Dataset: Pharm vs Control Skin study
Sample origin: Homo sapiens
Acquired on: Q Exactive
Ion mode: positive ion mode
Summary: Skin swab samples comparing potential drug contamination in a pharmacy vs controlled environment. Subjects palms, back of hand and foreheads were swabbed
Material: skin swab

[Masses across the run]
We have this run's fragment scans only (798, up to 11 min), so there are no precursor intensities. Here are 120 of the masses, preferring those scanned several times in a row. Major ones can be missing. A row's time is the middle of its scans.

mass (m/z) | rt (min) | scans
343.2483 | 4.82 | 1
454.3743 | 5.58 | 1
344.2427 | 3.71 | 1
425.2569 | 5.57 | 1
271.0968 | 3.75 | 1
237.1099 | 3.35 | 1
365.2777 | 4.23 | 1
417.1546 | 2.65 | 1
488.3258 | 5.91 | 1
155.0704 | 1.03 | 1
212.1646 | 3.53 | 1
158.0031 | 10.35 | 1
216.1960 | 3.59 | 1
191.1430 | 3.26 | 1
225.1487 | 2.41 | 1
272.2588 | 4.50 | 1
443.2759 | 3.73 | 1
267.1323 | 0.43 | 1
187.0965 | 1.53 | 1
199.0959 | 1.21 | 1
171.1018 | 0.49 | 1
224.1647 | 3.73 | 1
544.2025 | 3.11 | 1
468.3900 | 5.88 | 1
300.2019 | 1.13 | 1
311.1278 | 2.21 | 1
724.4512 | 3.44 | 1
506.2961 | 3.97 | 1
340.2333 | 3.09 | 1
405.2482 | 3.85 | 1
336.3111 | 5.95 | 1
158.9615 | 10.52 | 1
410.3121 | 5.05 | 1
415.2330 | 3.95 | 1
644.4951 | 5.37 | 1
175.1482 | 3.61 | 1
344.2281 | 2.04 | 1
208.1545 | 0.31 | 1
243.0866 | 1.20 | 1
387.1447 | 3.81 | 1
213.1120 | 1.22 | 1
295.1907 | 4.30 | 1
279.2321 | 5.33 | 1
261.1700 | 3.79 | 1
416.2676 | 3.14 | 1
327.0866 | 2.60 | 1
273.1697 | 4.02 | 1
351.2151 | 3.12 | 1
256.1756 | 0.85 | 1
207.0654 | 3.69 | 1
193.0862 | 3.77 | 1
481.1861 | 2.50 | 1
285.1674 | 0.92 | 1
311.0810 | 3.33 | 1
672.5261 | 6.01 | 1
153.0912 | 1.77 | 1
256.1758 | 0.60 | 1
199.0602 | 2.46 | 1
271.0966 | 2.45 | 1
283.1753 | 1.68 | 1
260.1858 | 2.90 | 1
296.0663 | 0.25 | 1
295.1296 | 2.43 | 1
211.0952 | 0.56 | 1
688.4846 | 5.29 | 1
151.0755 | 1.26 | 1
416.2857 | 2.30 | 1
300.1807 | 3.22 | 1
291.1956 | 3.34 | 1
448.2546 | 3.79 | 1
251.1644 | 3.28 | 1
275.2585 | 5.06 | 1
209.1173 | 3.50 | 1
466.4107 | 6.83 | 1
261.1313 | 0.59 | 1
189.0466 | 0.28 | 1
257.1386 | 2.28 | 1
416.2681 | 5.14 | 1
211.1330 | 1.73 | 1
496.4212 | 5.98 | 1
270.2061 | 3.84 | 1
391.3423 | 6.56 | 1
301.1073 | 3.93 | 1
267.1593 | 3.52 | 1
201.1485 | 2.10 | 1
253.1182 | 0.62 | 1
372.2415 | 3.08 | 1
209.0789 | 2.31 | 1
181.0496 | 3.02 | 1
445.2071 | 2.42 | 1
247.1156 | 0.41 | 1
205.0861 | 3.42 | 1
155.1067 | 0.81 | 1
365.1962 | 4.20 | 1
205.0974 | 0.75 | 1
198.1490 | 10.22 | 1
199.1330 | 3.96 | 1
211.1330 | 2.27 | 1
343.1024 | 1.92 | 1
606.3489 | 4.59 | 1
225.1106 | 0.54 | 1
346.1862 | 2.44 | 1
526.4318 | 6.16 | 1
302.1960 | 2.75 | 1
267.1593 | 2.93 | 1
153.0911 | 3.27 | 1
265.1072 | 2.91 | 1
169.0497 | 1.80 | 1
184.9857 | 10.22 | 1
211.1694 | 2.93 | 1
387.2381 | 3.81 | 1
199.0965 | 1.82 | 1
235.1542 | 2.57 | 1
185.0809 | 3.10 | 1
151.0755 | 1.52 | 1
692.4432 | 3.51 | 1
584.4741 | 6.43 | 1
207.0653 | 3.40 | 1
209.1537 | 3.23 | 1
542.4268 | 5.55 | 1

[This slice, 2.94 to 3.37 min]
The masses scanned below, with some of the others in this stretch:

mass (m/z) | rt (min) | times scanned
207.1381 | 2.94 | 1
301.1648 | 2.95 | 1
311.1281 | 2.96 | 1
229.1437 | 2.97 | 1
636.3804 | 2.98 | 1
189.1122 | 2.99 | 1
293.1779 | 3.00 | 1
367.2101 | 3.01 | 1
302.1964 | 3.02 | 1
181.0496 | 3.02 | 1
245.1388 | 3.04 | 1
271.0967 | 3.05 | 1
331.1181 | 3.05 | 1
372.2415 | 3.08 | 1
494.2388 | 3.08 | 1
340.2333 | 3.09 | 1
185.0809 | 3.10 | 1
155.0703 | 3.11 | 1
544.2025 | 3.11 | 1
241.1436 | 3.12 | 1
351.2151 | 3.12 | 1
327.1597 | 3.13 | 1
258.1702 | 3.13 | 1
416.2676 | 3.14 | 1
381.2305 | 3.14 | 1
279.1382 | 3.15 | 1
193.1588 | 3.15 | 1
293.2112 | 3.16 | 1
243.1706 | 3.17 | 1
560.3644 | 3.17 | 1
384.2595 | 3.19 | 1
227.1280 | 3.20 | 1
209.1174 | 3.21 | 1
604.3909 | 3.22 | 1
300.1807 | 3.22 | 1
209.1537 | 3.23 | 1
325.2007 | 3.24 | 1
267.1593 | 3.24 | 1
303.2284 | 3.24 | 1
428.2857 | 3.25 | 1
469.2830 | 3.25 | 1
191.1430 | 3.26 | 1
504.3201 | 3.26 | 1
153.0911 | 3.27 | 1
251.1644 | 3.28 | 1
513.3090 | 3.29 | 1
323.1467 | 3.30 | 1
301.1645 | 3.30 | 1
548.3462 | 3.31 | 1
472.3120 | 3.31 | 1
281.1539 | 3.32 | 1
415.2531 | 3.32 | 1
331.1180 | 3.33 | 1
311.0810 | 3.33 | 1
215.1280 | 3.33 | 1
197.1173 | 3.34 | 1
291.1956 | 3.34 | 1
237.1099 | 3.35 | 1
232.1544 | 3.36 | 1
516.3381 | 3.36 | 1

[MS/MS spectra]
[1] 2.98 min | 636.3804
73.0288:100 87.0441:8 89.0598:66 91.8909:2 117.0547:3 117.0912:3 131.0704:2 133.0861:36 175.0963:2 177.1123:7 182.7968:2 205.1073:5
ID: C27H58NO15+; most likely C27H54O15 as [M+NH4]+. No structure assigned. Class: Carboxylic acids and derivatives.
Peak formulas, by exact mass: m/z 73.0288 C3H5O2+; m/z 87.0441 C4H7O2+; m/z 89.0598 C4H9O2+; m/z 133.0861 C6H13O3+; m/z 177.1123 C8H17O4+; m/z 205.1073 C9H17O5+
Chance of each structure for C27H54O15 [M+NH4]+: O=C(O)CCOCCOCCOCCOCCOCCOCCOCCOCCOCCOCCOCCOCCO 0.16; O=COCCOCCOCCOCCOCCOCCOCCOCCOCCOCCOCCOCCOCCO (in silico) 0.11; COC(=O)COCCOCCOCCOCCOCCOCCOCCOCCOCCOCCOCCOCCO 0.07; other 0.66

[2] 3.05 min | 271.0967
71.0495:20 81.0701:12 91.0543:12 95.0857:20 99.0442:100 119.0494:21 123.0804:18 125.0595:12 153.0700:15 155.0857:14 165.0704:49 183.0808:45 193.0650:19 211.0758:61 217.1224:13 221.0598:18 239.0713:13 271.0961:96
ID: C16H15O4+; most likely C16H14O4 as [M+H]+. No structure assigned. Class: Stilbenes.
Peak formulas, by exact mass: m/z 71.0495 C4H7O+; m/z 81.0701 C6H9+ (C10H6O4 lost); m/z 91.0543 C7H7+ (C9H8O4 lost); m/z 99.0442 C5H7O2+ (C11H8O2 lost); m/z 119.0494 C8H7O+ (C8H8O3 lost); m/z 123.0804 C8H11O+ (C8H4O3 lost); m/z 125.0595 C7H9O2+ (C9H6O2 lost); m/z 153.0700 C12H9+ (C4H6O4 lost); m/z 155.0857 C12H11+ (C4H4O4 lost); m/z 165.0704 C13H9+ (C3H6O4 lost); m/z 183.0808 C13H11O+ (C3H4O3 lost); m/z 193.0650 C14H9O+ (C2H6O3 lost); m/z 211.0758 C14H11O2+ (C2H4O2 lost); m/z 221.0598 C15H9O2+; m/z 239.0713 C15H11O3+ (CH4O lost); m/z 271.0961 C16H15O4+ precursor
Chance of each structure for C16H14O4 [M+H]+: COc1cc(C=Cc2ccc(O)c(C=O)c2)ccc1O 0.12; COc1cc(C=Cc2ccc(O)cc2)cc(C=O)c1O (in silico) 0.05; other 0.83

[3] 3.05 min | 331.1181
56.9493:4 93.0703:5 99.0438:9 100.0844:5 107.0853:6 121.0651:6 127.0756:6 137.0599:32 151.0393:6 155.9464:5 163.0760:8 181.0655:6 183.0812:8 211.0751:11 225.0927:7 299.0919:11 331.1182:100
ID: Tentative composition C18H19O6+.
Peak formulas, by exact mass: m/z 93.0703 C7H9+; m/z 99.0438 C5H7O2+; m/z 107.0853 C8H11+; m/z 121.0651 C8H9O+; m/z 127.0756 C7H11O2+; m/z 137.0599 C8H9O2+ (C10H10O4 lost); m/z 151.0393 C8H7O3+ (C10H12O3 lost); m/z 163.0760 C10H11O2+ (C8H8O4 lost); m/z 181.0655 C13H9O+ (C5H10O5 lost); m/z 183.0812 C13H11O+ (C5H8O5 lost); m/z 211.0751 C14H11O2+ (C4H8O4 lost); m/z 299.0919 C17H15O5+ (CH4O lost); m/z 331.1182 C18H19O6+ precursor
Chance of each structure for C18H18O6 [M+H]+: COc1ccc(CC2Oc3c(ccc(OC)c3OC)C2=O)cc1O 0.12; other 0.88

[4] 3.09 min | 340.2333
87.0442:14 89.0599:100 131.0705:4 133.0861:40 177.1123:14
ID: C15H34NO7+; most likely C15H30O7 as [M+NH4]+. No structure assigned.
Peak formulas, by exact mass: m/z 87.0442 C4H7O2+; m/z 89.0599 C4H9O2+; m/z 131.0705 C6H11O3+; m/z 133.0861 C6H13O3+; m/z 177.1123 C8H17O4+ (C7H17NO3 lost)
Chance of each structure for C15H30O7 [M+NH4]+: C=C(C)OCCOCCOCCOCCOCCOCCO 0.17; CC=COCCOCCOCCOCCOCCOCCO 0.09; CC1(C)OCCOCCOCCOCCOCCOCCO1 (in silico) 0.05; other 0.69

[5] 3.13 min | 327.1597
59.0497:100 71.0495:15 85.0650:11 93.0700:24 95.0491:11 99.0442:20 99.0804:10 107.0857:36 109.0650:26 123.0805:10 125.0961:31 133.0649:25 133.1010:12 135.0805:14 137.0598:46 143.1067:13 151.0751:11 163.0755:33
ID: Tentative composition C20H23O4+.
Peak formulas, by exact mass: m/z 59.0497 C3H7O+; m/z 71.0495 C4H7O+; m/z 85.0650 C5H9O+; m/z 93.0700 C7H9+; m/z 95.0491 C6H7O+; m/z 99.0442 C5H7O2+; m/z 99.0804 C6H11O+; m/z 107.0857 C8H11+; m/z 109.0650 C7H9O+; m/z 123.0805 C8H11O+; m/z 125.0961 C8H13O+; m/z 133.0649 C9H9O+ (C11H14O3 lost); m/z 133.1010 C10H13+ (C10H10O4 lost); m/z 135.0805 C9H11O+ (C11H12O3 lost); m/z 137.0598 C8H9O2+ (C12H14O2 lost); m/z 143.1067 C8H15O2+ (C12H8O2 lost); m/z 151.0751 C9H11O2+ (C11H12O2 lost); m/z 163.0755 C10H11O2+ (C10H12O2 lost)

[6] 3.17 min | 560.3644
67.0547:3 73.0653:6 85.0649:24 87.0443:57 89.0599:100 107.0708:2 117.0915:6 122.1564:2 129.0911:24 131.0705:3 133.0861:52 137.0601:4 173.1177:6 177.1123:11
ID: C25H54NO12+; most likely C25H50O12 as [M+NH4]+. No structure assigned. Class: Organooxygen compounds.
Peak formulas, by exact mass: m/z 73.0653 C4H9O+; m/z 85.0649 C5H9O+; m/z 87.0443 C4H7O2+; m/z 89.0599 C4H9O2+; m/z 117.0915 C6H13O2+; m/z 129.0911 C7H13O2+; m/z 133.0861 C6H13O3+; m/z 137.0601 C8H9O2+; m/z 173.1177 C9H17O3+; m/z 177.1123 C8H17O4+
Chance of each structure for C25H50O12 [M+NH4]+: C=CCOCCOCCOCCOCCOCCOCCOCCOCCOCCOCCOCCO 0.44; CC(C)(C)OC(=O)CCOCCOCCOCCOCCOCCOCCOCCOCCOCCO 0.05; C=C(C)OCCOCCOCCOCCOCCOCCOCCOCCOCCOCCOCCO (in silico) 0.03; other 0.48

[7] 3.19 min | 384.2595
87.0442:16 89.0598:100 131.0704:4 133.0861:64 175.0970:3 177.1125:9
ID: C17H38NO8+; most likely C17H34O8 as [M+NH4]+. No structure assigned.
Peak formulas, by exact mass: m/z 87.0442 C4H7O2+; m/z 89.0598 C4H9O2+; m/z 133.0861 C6H13O3+; m/z 177.1125 C8H17O4+
Chance of each structure for C17H34O8 [M+NH4]+: C=C(C)OCCOCCOCCOCCOCCOCCOCCO 0.20; CC1(C)OCCOCCOCCOCCOCCOCCOCCO1 (in silico) 0.15; other 0.65

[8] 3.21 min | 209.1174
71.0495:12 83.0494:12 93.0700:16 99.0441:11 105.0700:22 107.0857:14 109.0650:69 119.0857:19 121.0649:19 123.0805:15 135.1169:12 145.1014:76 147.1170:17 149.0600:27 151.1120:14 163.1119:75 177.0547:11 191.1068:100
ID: Composition C12H17O3+; not identified further.
Peak formulas, by exact mass: m/z 71.0495 C4H7O+ (C8H10O2 lost); m/z 83.0494 C5H7O+ (C7H10O2 lost); m/z 93.0700 C7H9+ (C5H8O3 lost); m/z 99.0441 C5H7O2+ (C7H10O lost); m/z 105.0700 C8H9+ (C4H8O3 lost); m/z 107.0857 C8H11+ (C4H6O3 lost); m/z 109.0650 C7H9O+ (C5H8O2 lost); m/z 119.0857 C9H11+ (C3H6O3 lost); m/z 121.0649 C8H9O+ (C4H8O2 lost); m/z 123.0805 C8H11O+ (C4H6O2 lost); m/z 135.1169 C10H15+ (C2H2O3 lost); m/z 145.1014 C11H13+ (CH2O2 + H2O lost); m/z 147.1170 C11H15+ (CH2O3 lost); m/z 149.0600 C9H9O2+ (C3H8O lost); m/z 151.1120 C10H15O+ (C2H2O2 lost); m/z 163.1119 C11H15O+ (CH2O2 lost); m/z 191.1068 C12H15O2+ (H2O lost)

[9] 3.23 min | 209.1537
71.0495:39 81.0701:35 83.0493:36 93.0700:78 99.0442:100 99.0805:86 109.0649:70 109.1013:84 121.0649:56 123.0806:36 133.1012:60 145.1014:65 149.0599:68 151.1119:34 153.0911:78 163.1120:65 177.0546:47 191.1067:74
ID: Composition C13H21O2+; not identified further.
Peak formulas, by exact mass: m/z 71.0495 C4H7O+ (C9H14O lost); m/z 81.0701 C6H9+ (C7H12O2 lost); m/z 83.0493 C5H7O+ (C8H14O lost); m/z 93.0700 C7H9+ (C6H12O2 lost); m/z 99.0442 C5H7O2+ (C8H14 lost); m/z 99.0805 C6H11O+ (C7H10O lost); m/z 109.0649 C7H9O+ (C6H12O lost); m/z 109.1013 C8H13+ (C5H8O2 lost); m/z 121.0649 C8H9O+ (C5H12O lost); m/z 123.0806 C8H11O+ (C5H10O lost); m/z 133.1012 C10H13+ (C3H8O2 lost); m/z 145.1014 C11H13+; m/z 151.1119 C10H15O+ (C3H6O lost); m/z 153.0911 C9H13O2+ (C4H8 lost); m/z 163.1120 C11H15O+ (C2H6O lost)

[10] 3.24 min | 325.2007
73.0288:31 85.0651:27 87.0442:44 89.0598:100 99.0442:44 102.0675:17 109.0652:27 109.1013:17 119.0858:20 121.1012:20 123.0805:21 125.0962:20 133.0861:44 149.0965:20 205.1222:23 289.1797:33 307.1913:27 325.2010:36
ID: Composition C18H29O5+; not identified further. This scan alone may not settle the call.
Peak formulas, by exact mass: m/z 73.0288 C3H5O2+; m/z 85.0651 C5H9O+; m/z 87.0442 C4H7O2+; m/z 99.0442 C5H7O2+; m/z 109.0652 C7H9O+; m/z 109.1013 C8H13+; m/z 119.0858 C9H11+; m/z 121.1012 C9H13+; m/z 123.0805 C8H11O+; m/z 125.0962 C8H13O+; m/z 149.0965 C10H13O+ (C8H16O4 lost); m/z 205.1222 C13H17O2+ (C5H12O3 lost); m/z 289.1797 C18H25O3+ (2 H2O lost); m/z 307.1913 C18H27O4+ (H2O lost); m/z 325.2010 C18H29O5+ precursor

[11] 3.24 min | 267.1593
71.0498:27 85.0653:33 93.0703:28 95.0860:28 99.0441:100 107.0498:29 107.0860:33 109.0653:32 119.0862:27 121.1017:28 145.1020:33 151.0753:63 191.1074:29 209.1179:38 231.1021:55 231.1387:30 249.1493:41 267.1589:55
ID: Composition C15H23O4+; not identified further.
Peak formulas, by exact mass: m/z 71.0498 C4H7O+ (C11H16O3 lost); m/z 85.0653 C5H9O+ (C10H14O3 lost); m/z 93.0703 C7H9+ (C8H14O4 lost); m/z 95.0860 C7H11+ (C8H12O4 lost); m/z 99.0441 C5H7O2+ (C10H16O2 lost); m/z 107.0498 C7H7O+ (C8H16O3 lost); m/z 107.0860 C8H11+ (C7H12O4 lost); m/z 109.0653 C7H9O+ (C8H14O3 lost); m/z 119.0862 C9H11+ (C6H12O4 lost); m/z 121.1017 C9H13+ (C6H10O4 lost); m/z 145.1020 C11H13+ (C4H10O4 lost); m/z 151.0753 C9H11O2+ (C6H12O2 lost); m/z 191.1074 C12H15O2+ (C3H8O2 lost); m/z 209.1179 C12H17O3+ (C3H6O lost); m/z 231.1387 C15H19O2+ (2 H2O lost); m/z 249.1493 C15H21O3+ (H2O lost); m/z 267.1589 C15H23O4+ precursor

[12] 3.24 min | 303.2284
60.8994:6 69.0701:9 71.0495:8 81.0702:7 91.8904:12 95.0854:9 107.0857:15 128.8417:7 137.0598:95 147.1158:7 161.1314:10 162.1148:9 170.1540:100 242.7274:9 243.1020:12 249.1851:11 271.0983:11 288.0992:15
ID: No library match. Formula candidates: C15H31N2O4+, score 0.47. Low-mass fragments fit 170.1540 C10H20NO+, 107.0857 C8H11+, 95.0854 C7H11+, 81.0702 C6H9+, 71.0495 C4H7O+, 69.0701 C5H9+.

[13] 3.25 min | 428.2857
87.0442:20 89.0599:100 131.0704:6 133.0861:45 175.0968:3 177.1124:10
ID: C19H42NO9+; most likely C19H38O9 as [M+NH4]+. No structure assigned.
Peak formulas, by exact mass: m/z 87.0442 C4H7O2+; m/z 89.0599 C4H9O2+; m/z 131.0704 C6H11O3+; m/z 133.0861 C6H13O3+; m/z 177.1124 C8H17O4+

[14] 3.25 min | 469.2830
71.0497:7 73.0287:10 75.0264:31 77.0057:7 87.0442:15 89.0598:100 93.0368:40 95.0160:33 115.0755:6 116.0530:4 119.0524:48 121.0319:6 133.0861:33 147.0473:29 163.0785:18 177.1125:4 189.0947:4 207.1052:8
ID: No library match. Formula candidates: C22H45O8S+, score 0.09. Low-mass fragments fit 133.0861 C6H13O3+, 115.0755 C6H11O2+, 89.0598 C4H9O2+, 87.0442 C4H7O2+, 73.0287 C3H5O2+, 71.0497 C4H7O+. Possible markers: 133.0861 (polyethylene glycol unit), 89.0598 (polyethylene glycol unit).

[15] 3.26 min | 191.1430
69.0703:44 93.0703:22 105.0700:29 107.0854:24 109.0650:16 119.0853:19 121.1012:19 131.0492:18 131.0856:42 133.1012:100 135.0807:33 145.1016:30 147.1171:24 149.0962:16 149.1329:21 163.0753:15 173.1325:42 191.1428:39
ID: Composition C13H19O+; not identified further.
Peak formulas, by exact mass: m/z 69.0703 C5H9+ (C8H10O lost); m/z 93.0703 C7H9+ (C6H10O lost); m/z 105.0700 C8H9+ (C5H10O lost); m/z 107.0854 C8H11+ (C5H8O lost); m/z 109.0650 C7H9O+ (C6H10 lost); m/z 119.0853 C9H11+ (C4H8O lost); m/z 121.1012 C9H13+ (C4H6O lost); m/z 131.0856 C10H11+ (C3H8O lost); m/z 133.1012 C10H13+ (C3H6O lost); m/z 135.0807 C9H11O+ (C4H8 lost); m/z 145.1016 C11H13+ (C2H6O lost); m/z 147.1171 C11H15+ (C2H4O lost); m/z 149.0962 C10H13O+ (C3H6 lost); m/z 149.1329 C11H17+ (C2H2O lost); m/z 173.1325 C13H17+ (H2O lost); m/z 191.1428 C13H19O+ precursor

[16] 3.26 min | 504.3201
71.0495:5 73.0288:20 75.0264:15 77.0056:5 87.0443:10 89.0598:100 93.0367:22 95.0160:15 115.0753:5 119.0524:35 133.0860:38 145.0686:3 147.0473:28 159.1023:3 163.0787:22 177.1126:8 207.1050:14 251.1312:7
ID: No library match. No formula scored well. Low-mass fragments fit 133.0860 C6H13O3+, 89.0598 C4H9O2+, 87.0443 C4H7O2+, 73.0288 C3H5O2+, 71.0495 C4H7O+. Possible markers: 133.0860 (polyethylene glycol unit), 89.0598 (polyethylene glycol unit).

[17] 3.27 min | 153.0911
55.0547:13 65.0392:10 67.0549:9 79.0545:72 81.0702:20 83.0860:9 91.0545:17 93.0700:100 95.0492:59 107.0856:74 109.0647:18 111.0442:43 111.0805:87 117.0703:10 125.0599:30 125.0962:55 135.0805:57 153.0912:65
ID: Composition C9H13O2+; not identified further.
Peak formulas, by exact mass: m/z 55.0547 C4H7+ (C5H6O2 lost); m/z 65.0392 C5H5+ (C4H8O2 lost); m/z 67.0549 C5H7+ (C4H6O2 lost); m/z 79.0545 C6H7+ (C3H6O2 lost); m/z 81.0702 C6H9+ (C3H4O2 lost); m/z 83.0860 C6H11+ (C3H2O2 lost); m/z 91.0545 C7H7+ (C2H6O2 lost); m/z 93.0700 C7H9+ (C2H4O2 lost); m/z 95.0492 C6H7O+ (C3H6O lost); m/z 107.0856 C8H11+ (CH2O2 lost); m/z 109.0647 C7H9O+ (C2H4O lost); m/z 111.0442 C6H7O2+ (C3H6 lost); m/z 111.0805 C7H11O+ (C2H2O lost); m/z 117.0703 C9H9+ (2 H2O lost); m/z 125.0599 C7H9O2+ (C2H4 lost); m/z 125.0962 C8H13O+ (CO lost); m/z 135.0805 C9H11O+ (H2O lost); m/z 153.0912 C9H13O2+ precursor

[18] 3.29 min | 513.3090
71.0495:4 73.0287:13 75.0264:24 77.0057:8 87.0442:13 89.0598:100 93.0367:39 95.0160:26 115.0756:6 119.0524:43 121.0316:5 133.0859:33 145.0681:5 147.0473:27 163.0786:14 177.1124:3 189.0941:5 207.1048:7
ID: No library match. Formula candidates: C24H49O9S+, score 0.69. Top candidate: [M+H]+ of C24H48O9S. If C24H49O9S+: fragments: 207.1048 C9H19O3S+, 189.0941 C9H17O2S+, 163.0786 C7H15O2S+, 147.0473 C6H11O2S+, 145.0681 C7H13OS+, 133.0859 C6H13O3+, 121.0316 C4H9O2S+, 119.0524 C5H11OS+, 115.0756 C6H11O2+, 95.0160 C2H7O2S+, 93.0367 C3H9OS+, 89.0598 C4H9O2+, 87.0442 C4H7O2+, 77.0057 C2H5OS+, 75.0264 C3H7S+, 73.0287 C3H5O2+, 71.0495 C4H7O+.

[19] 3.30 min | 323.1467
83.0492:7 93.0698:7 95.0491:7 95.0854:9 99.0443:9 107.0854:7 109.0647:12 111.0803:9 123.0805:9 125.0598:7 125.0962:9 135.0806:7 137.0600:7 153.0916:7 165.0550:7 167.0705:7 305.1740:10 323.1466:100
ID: C15H24NaO6+; most likely C15H24O6 as [M+Na]+. No structure assigned.
Peak formulas, by exact mass: m/z 83.0492 C5H7O+; m/z 93.0698 C7H9+; m/z 95.0491 C6H7O+; m/z 95.0854 C7H11+; m/z 99.0443 C5H7O2+; m/z 107.0854 C8H11+; m/z 109.0647 C7H9O+; m/z 111.0803 C7H11O+; m/z 123.0805 C8H11O+; m/z 125.0598 C7H9O2+ (C8H15NaO4 lost); m/z 125.0962 C8H13O+ (C7H11NaO5 lost); m/z 135.0806 C9H11O+ (C6H13NaO5 lost); m/z 137.0600 C8H9O2+ (C7H15NaO4 lost); m/z 153.0916 C9H13O2+ (C6H11NaO4 lost); m/z 165.0550 C9H9O3+; m/z 167.0705 C9H11O3+ (C6H13NaO3 lost); m/z 323.1466 C15H24NaO6+ precursor

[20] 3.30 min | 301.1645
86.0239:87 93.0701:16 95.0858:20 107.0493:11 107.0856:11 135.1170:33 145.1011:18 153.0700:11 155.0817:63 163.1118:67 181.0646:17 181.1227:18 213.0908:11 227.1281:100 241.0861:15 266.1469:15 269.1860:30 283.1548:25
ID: Appears at about the same time as scan 19, and together they fit one molecule, C15H24O6, as [M+Na]+ there and [M+H]+ here. The ion is then C15H25O6+.
Peak formulas, by exact mass: m/z 93.0701 C7H9+; m/z 95.0858 C7H11+; m/z 107.0493 C7H7O+ (C8H18O5 lost); m/z 107.0856 C8H11+ (C7H14O6 lost); m/z 135.1170 C10H15+ (C5H10O6 lost); m/z 145.1011 C11H13+; m/z 153.0700 C12H9+; m/z 163.1118 C11H15O+ (C4H10O5 lost); m/z 181.1227 C11H17O2+ (C4H8O4 lost); m/z 213.0908 C14H13O2+; m/z 227.1281 C12H19O4+ (C3H6O2 lost); m/z 283.1548 C15H23O5+ (H2O lost)

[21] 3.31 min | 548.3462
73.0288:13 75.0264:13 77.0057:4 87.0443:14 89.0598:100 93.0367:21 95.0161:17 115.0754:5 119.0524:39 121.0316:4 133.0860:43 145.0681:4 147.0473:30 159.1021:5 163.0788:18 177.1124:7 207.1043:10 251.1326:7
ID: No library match. No formula scored well. Low-mass fragments fit 133.0860 C6H13O3+, 115.0754 C6H11O2+, 89.0598 C4H9O2+, 87.0443 C4H7O2+, 73.0288 C3H5O2+. Possible markers: 133.0860 (polyethylene glycol unit), 89.0598 (polyethylene glycol unit).

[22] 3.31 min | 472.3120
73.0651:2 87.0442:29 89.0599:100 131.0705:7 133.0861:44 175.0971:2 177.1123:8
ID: C21H46NO10+; most likely C21H42O10 as [M+NH4]+. No structure assigned. Class: Organooxygen compounds.
Peak formulas, by exact mass: m/z 87.0442 C4H7O2+; m/z 89.0599 C4H9O2+; m/z 131.0705 C6H11O3+; m/z 133.0861 C6H13O3+; m/z 177.1123 C8H17O4+
Chance of each structure for C21H42O10 [M+NH4]+: C=C(C)OCCOCCOCCOCCOCCOCCOCCOCCOCCO (in silico) 0.08; CC1(C)OCCOCCOCCOCCOCCOCCOCCOCCOCCO1 (in silico) 0.04; other 0.88

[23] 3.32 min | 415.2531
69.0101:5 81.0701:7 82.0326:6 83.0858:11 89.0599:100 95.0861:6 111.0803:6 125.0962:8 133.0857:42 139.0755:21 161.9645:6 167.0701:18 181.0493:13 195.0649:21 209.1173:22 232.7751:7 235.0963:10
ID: [M+H]+ of C18H38O10, probably Nonaethylene glycol, OCCOCCOCCOCCOCCOCCOCCOCCOCCO.
Peak formulas, by exact mass: m/z 81.0701 C6H9+; m/z 83.0858 C6H11+; m/z 89.0599 C4H9O2+ (piece *CCOCCO); m/z 95.0861 C7H11+; m/z 111.0803 C7H11O+; m/z 125.0962 C8H13O+; m/z 133.0857 C6H13O3+ (piece *CCOCCOCCO); m/z 139.0755 C8H11O2+; m/z 167.0701 C9H11O3+; m/z 181.0493 C9H9O4+; m/z 195.0649 C10H11O4+; m/z 209.1173 C12H17O3+
Chance of each structure for C18H38O10 [M+H]+: Nonaethylene glycol, OCCOCCOCCOCCOCCOCCOCCOCCOCCO 0.77; other 0.23

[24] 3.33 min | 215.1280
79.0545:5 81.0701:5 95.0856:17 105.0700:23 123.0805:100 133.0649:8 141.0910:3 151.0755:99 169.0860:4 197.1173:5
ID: Composition C11H19O4+; not identified further. Class: Fatty Acyls.
Peak formulas, by exact mass: m/z 79.0545 C6H7+ (C5H12O4 lost); m/z 81.0701 C6H9+ (C5H10O4 lost); m/z 95.0856 C7H11+ (C4H8O4 lost); m/z 105.0700 C8H9+; m/z 123.0805 C8H11O+ (C3H8O3 lost); m/z 133.0649 C9H9O+; m/z 151.0755 C9H11O2+; m/z 197.1173 C11H17O3+ (H2O lost)

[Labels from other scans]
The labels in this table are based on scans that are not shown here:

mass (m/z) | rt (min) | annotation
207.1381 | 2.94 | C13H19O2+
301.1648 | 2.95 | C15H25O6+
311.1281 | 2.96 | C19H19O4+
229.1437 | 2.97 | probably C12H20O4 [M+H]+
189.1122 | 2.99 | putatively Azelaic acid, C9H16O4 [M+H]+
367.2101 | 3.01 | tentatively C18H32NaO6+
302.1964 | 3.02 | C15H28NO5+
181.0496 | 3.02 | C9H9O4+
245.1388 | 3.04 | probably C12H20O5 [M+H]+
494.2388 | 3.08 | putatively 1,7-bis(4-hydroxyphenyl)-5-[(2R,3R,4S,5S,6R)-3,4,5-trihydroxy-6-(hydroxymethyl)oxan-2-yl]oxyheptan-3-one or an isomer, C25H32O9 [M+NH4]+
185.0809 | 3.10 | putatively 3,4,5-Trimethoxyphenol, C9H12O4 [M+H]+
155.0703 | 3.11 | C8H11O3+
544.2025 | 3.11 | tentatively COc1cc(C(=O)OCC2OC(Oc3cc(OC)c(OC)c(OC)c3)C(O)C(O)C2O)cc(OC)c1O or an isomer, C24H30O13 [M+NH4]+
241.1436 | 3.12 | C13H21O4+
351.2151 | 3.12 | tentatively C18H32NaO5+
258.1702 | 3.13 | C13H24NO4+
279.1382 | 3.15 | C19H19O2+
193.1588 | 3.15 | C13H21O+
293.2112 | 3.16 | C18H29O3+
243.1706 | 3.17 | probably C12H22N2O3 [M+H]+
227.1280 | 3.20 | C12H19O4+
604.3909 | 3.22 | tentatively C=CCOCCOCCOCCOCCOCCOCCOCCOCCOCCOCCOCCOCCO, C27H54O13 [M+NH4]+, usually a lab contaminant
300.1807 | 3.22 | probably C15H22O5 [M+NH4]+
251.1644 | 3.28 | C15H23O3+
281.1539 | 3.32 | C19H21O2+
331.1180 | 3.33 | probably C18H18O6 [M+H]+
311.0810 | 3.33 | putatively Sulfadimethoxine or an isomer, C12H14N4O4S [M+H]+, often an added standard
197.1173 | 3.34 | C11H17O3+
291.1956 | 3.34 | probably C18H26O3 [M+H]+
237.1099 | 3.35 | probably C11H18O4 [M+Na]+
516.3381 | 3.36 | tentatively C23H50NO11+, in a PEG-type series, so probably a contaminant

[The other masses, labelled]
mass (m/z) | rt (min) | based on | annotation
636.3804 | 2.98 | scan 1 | probably C27H54O15 [M+NH4]+
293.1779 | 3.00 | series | probably an ethoxylated polymer, in a series with steps of C2H4O
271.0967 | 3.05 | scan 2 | probably C16H14O4 [M+H]+
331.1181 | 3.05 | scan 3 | tentatively C18H19O6+
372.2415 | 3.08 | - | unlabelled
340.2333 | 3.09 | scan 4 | probably C15H30O7 [M+NH4]+, in a PEG-type series, so probably a contaminant
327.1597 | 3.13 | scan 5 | tentatively C20H23O4+
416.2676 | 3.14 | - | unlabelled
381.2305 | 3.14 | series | probably an ethoxylated polymer, in a series with steps of C2H4O
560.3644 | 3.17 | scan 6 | probably C25H50O12 [M+NH4]+, in a PEG-type series, so probably a contaminant
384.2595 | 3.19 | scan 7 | probably C17H34O8 [M+NH4]+, in a PEG-type series, so probably a contaminant
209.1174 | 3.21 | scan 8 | C12H17O3+
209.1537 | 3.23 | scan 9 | C13H21O2+
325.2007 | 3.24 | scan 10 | probably C18H29O5+
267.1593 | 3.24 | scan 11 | C15H23O4+
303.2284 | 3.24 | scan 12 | unlabelled
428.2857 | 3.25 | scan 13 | probably C19H38O9 [M+NH4]+, in a PEG-type series, so probably a contaminant
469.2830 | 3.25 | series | probably an ethoxylated polymer, in a series with steps of C2H4O
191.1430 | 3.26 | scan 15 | C13H19O+
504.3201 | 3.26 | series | probably an ethoxylated polymer, in a series with steps of C2H4O
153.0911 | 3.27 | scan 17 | C9H13O2+
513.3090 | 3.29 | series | probably an ethoxylated polymer, in a series with steps of C2H4O
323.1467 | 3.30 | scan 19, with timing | probably [M+Na]+ of the molecule that gives 301.1645 (C15H24O6)
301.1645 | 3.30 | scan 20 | probably C15H24O6 [M+H]+
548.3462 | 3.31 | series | probably an ethoxylated polymer, in a series with steps of C2H4O
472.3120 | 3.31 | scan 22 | probably C21H42O10 [M+NH4]+, in a PEG-type series, so probably a contaminant
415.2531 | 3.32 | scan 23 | likely Nonaethylene glycol, C18H38O10 [M+H]+, usually a lab contaminant
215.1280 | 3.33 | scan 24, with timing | probably [M+H]+ of the molecule that gives 237.1099 (C11H18O4)
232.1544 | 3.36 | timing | probably [M+NH4]+ of the molecule that gives 237.1099 (C11H18O4)

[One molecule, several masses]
- At 3.30 min, 2 masses probably come from one molecule, C15H24O6: 301.1645 [M+H]+ and 323.1467 [M+Na]+.
- At 3.35 min, 3 masses probably come from one molecule, C11H18O4: 237.1099 [M+Na]+, 215.1280 [M+H]+ and 232.1544 [M+NH4]+.